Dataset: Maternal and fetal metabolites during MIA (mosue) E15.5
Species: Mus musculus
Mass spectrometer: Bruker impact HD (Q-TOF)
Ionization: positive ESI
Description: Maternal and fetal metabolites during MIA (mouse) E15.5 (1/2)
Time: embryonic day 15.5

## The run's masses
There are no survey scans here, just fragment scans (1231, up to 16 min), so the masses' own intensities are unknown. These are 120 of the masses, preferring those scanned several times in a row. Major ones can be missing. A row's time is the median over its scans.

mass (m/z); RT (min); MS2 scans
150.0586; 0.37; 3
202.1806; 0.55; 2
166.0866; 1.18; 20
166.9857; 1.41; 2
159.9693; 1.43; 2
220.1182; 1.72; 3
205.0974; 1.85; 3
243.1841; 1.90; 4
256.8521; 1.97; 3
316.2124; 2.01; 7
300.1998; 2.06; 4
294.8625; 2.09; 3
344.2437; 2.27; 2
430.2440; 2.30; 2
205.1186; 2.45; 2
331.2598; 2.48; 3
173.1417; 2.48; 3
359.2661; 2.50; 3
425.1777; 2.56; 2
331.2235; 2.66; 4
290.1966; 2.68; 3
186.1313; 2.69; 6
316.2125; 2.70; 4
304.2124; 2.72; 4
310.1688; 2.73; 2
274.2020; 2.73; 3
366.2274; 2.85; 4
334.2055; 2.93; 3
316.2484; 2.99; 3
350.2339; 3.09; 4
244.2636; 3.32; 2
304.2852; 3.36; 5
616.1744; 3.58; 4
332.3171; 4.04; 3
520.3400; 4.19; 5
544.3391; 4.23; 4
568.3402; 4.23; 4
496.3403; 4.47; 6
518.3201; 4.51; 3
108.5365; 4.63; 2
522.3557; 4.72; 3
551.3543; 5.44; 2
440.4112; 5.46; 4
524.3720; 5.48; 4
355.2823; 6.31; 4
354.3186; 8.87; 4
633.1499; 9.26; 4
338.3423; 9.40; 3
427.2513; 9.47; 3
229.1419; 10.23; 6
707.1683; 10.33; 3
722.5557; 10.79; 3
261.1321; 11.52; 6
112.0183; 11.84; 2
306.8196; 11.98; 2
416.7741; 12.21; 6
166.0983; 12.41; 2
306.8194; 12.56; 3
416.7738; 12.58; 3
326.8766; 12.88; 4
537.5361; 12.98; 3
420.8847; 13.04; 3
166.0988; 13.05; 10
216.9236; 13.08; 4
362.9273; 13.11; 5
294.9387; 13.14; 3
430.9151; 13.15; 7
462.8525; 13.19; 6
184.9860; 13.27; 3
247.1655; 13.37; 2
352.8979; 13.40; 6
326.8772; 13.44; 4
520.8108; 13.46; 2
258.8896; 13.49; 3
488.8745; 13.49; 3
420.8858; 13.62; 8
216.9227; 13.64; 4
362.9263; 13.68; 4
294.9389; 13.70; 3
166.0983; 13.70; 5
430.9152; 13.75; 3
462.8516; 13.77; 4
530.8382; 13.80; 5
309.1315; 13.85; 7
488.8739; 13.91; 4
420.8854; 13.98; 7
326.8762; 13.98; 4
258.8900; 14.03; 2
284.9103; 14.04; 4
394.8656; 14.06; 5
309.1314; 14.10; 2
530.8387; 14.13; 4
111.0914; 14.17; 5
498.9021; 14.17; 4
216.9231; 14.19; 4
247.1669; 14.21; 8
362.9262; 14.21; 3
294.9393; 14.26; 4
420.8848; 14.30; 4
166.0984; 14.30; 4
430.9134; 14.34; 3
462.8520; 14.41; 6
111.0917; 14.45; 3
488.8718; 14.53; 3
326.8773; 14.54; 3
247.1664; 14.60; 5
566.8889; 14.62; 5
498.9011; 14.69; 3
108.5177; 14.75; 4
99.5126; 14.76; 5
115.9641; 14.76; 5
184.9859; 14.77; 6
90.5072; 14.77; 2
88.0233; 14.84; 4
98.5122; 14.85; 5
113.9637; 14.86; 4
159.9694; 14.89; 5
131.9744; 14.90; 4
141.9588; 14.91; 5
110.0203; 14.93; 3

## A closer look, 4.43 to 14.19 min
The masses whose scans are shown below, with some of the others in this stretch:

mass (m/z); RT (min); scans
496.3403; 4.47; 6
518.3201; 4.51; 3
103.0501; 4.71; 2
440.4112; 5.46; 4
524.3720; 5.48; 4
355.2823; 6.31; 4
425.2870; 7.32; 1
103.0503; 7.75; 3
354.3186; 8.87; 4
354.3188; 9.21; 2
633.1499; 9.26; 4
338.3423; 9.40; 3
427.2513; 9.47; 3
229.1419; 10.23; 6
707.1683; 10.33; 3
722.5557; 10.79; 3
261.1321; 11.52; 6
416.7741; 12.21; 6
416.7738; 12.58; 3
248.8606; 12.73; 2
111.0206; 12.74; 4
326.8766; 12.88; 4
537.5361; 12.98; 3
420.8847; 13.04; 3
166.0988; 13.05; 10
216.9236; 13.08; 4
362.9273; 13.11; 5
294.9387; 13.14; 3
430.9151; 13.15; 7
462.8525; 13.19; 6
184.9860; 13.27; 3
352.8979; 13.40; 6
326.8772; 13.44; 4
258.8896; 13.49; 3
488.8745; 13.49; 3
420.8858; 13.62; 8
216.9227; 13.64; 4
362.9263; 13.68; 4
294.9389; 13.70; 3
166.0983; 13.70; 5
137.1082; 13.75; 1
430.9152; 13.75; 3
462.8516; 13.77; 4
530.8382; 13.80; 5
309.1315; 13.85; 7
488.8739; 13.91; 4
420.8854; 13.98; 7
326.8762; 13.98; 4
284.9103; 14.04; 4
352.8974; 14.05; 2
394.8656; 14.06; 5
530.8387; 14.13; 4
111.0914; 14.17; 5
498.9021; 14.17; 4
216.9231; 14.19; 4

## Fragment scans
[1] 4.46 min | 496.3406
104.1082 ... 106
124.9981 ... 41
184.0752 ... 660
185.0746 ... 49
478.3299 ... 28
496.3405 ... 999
Ion formula C24H51NO7P+; adduct and structure open. Class: Glycerophospholipids. This scan alone may not settle the call.
Peak assignments:
- 496.3405 C24H51NO7P+ precursor
- 478.3299 C24H49NO6P+
- 184.0752 C12H10NO+

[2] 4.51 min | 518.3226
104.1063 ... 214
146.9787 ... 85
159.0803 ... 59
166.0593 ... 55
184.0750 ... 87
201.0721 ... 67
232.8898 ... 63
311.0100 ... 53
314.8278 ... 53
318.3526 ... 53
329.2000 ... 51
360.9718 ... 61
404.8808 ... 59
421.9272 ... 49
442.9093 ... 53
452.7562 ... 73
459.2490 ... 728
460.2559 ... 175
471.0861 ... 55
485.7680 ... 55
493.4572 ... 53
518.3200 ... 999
Tentatively the lipid LPC 16:0 (C24H50NO7P, [M+Na]+).
Peak assignments:
- 459.2490 C21H41NaO7P+
- 184.0750 C12H10NO+
- 159.0803 C11H11O+
- 104.1063 C5H14NO+

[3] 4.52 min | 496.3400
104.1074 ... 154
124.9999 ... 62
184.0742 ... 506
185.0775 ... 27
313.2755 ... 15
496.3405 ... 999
Appears at about the same time as scan 2, and together they fit one molecule, C24H50NO7P, as [M+Na]+ there and [M+H]+ here. Lipid: LPC 16:0 (C24H50NO7P, [M+H]+).
Peak assignments:
- 496.3405 C24H51NO7P+ precursor
- 124.9999 C2H6O4P+
- 104.1074 C5H14NO+

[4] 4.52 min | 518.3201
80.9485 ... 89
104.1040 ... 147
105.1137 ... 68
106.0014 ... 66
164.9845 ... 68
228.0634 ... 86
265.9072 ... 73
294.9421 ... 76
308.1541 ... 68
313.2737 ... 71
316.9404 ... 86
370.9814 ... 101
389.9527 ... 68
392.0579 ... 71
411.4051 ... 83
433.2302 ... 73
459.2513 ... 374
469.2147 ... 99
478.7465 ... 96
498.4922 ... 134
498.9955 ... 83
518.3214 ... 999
Comes out with scan 3, and the two masses fit one molecule, C24H50NO7P, as [M+H]+ there and [M+Na]+ here. That would make the ion C24H50NNaO7P+.

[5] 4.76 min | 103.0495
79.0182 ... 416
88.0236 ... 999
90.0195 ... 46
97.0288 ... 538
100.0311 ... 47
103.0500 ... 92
Ion formula probably C3H7N2O2+. This scan alone may not settle the call. Much of the strong signal is not assigned to this ion.

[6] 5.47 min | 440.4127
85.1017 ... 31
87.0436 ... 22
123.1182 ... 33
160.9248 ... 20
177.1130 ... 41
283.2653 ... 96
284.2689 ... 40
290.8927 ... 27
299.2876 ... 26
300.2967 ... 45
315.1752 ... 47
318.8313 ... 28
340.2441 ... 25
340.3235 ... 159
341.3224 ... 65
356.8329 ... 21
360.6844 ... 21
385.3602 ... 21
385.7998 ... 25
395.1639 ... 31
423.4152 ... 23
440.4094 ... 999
Ion formula probably C27H54NO3+. This scan alone may not settle the call.

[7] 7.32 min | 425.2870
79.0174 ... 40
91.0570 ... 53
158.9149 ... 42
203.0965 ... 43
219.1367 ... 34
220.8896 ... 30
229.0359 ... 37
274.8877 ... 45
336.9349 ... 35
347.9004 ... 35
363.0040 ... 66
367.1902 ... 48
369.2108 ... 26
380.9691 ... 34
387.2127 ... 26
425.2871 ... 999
Ion formula probably C22H42NaO6+. This ion alone may not settle the call.

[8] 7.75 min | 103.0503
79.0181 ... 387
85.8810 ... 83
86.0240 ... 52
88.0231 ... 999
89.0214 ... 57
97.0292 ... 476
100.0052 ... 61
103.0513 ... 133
Ion formula probably C3H7N2O2+. Much of the strong signal is not assigned to this ion.

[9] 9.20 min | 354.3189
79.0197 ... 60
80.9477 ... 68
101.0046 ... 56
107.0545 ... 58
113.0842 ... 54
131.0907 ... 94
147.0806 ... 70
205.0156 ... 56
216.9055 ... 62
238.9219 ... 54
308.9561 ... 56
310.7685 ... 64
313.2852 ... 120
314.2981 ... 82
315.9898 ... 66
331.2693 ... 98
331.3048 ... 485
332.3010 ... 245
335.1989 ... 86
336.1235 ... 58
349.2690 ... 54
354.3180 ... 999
No confident match or formula.

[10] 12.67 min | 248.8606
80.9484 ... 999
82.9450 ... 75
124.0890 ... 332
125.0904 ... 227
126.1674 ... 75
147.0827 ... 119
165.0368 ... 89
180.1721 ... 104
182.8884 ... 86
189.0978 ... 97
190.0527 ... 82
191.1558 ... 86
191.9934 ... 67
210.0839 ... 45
Reads as inorganic or metal-containing ion.

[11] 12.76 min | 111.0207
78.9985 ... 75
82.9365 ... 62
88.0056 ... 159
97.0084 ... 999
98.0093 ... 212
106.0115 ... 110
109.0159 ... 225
Ion formula probably C2H8O3P+. This scan alone may not settle the call.

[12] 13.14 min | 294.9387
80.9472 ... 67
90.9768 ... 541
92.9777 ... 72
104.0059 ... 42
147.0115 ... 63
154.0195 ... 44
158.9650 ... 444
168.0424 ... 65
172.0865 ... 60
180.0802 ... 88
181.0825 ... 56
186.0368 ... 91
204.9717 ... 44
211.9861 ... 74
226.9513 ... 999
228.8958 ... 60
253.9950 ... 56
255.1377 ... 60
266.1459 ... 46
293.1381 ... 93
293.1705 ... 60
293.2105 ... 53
Reads as salt cluster ion.

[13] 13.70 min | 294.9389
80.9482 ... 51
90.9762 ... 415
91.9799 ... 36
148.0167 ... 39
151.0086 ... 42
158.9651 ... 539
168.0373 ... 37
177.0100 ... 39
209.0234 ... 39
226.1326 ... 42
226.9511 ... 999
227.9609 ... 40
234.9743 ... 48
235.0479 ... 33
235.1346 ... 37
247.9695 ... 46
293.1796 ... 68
Reads as salt cluster ion.

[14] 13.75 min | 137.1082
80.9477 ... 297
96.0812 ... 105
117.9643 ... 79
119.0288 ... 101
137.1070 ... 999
Ion formula probably C8H13N2+. This scan alone may not settle the call.

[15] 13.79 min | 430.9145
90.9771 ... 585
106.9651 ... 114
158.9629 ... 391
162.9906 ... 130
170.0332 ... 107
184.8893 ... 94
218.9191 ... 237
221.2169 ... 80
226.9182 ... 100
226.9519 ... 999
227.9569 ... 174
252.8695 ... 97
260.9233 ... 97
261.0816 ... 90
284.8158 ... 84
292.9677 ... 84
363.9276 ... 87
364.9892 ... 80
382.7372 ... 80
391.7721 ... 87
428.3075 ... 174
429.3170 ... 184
Reads as salt cluster ion. This scan alone may not settle the call.

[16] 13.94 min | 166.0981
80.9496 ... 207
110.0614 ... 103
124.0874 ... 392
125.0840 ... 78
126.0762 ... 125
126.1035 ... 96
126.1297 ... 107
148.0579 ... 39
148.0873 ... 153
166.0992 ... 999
Losses from the precursor: H2O to 148.0873, C2H2O to 124.0874.

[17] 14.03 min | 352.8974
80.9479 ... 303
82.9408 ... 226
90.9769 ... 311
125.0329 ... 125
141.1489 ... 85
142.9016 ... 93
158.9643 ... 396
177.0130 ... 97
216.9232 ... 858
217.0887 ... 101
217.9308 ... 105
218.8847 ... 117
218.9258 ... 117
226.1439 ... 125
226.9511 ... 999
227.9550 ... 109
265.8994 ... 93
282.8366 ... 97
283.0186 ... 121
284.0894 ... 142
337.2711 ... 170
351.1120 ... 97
Reads as inorganic or metal-containing ion. This scan alone may not settle the call.

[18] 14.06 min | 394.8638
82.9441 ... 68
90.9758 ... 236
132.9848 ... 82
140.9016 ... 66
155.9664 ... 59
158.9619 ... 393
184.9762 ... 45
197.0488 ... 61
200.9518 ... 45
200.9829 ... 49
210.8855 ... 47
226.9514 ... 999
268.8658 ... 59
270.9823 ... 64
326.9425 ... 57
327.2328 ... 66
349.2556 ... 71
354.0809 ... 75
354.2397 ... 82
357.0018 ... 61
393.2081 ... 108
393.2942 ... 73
Reads as inorganic or metal-containing ion. This scan alone may not settle the call.

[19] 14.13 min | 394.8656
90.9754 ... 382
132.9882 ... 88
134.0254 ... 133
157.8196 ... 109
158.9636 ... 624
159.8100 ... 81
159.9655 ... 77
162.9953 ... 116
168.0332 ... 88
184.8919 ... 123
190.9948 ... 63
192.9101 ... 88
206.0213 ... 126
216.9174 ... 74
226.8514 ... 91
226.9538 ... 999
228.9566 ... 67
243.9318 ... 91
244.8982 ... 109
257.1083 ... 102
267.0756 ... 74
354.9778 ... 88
Reads as inorganic or metal-containing ion. This scan alone may not settle the call.

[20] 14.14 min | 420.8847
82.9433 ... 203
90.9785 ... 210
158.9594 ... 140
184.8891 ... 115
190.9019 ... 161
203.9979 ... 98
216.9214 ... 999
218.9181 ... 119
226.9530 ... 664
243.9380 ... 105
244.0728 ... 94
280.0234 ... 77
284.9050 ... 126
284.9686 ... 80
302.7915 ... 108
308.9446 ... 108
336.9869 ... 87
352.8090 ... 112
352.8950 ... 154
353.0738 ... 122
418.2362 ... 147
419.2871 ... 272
Reads as inorganic or metal-containing ion. This scan alone may not settle the call.

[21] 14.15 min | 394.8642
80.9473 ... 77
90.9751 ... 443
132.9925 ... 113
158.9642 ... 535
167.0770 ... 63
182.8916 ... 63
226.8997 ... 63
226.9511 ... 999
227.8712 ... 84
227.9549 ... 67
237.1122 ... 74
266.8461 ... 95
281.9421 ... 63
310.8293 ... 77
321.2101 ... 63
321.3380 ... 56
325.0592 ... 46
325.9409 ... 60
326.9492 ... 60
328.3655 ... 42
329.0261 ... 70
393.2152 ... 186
Reads as inorganic or metal-containing ion.

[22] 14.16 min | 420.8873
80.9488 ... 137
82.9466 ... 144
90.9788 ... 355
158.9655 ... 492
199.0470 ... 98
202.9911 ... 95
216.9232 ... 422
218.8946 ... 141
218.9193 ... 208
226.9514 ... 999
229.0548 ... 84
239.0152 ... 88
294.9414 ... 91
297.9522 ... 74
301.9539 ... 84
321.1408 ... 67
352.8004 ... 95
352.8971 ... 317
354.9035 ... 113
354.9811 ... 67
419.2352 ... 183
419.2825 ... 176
Reads as inorganic or metal-containing ion. This scan alone may not settle the call.

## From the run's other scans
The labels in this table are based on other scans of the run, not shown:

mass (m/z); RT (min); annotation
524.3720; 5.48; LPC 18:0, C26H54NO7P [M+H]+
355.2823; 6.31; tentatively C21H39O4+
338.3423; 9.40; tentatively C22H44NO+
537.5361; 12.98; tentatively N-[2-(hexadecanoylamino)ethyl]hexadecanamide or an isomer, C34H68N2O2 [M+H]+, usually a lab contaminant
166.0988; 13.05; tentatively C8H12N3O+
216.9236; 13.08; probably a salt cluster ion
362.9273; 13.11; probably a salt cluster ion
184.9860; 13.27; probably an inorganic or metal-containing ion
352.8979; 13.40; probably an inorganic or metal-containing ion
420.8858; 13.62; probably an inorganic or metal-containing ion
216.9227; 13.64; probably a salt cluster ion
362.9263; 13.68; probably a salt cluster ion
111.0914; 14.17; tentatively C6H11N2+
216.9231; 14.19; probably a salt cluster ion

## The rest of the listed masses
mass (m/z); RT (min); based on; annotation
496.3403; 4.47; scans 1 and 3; LPC 16:0, C24H50NO7P [M+H]+
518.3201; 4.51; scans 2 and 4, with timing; probably [M+Na]+ of the molecule that gives 496.3403 (LPC 16:0)
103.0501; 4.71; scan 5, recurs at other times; tentatively C3H7N2O2+ (the spectrum may be mixed) (perhaps background, or a peak's tail)
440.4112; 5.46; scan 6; tentatively C27H54NO3+
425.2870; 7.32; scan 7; tentatively C22H42NaO6+
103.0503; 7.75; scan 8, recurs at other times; tentatively C3H7N2O2+ (the spectrum may be mixed) (perhaps background, or a peak's tail)
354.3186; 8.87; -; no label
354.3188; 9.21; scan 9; no label
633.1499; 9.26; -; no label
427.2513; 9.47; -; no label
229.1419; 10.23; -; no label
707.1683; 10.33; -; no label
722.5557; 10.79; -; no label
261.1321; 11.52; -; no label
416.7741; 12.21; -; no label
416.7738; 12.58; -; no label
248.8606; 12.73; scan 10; probably an inorganic or metal-containing ion
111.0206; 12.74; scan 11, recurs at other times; tentatively C2H8O3P+ (perhaps background, or a peak's tail)
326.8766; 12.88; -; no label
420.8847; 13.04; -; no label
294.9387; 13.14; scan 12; probably a salt cluster ion
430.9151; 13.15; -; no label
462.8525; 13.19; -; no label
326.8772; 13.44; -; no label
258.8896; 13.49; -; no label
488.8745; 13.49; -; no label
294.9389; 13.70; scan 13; probably a salt cluster ion
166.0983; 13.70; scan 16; no label
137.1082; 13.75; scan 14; tentatively C8H13N2+
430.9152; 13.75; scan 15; probably a salt cluster ion
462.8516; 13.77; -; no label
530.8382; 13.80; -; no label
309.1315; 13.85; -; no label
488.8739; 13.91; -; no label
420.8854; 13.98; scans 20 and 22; probably an inorganic or metal-containing ion
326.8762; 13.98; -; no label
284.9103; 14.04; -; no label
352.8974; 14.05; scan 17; probably an inorganic or metal-containing ion
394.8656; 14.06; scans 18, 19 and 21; probably an inorganic or metal-containing ion
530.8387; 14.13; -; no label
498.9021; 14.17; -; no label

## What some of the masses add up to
- At 4.47 min, 2 masses probably come from one molecule, LPC 16:0 (C24H50NO7P): 496.3403 [M+H]+ and 518.3201 [M+Na]+.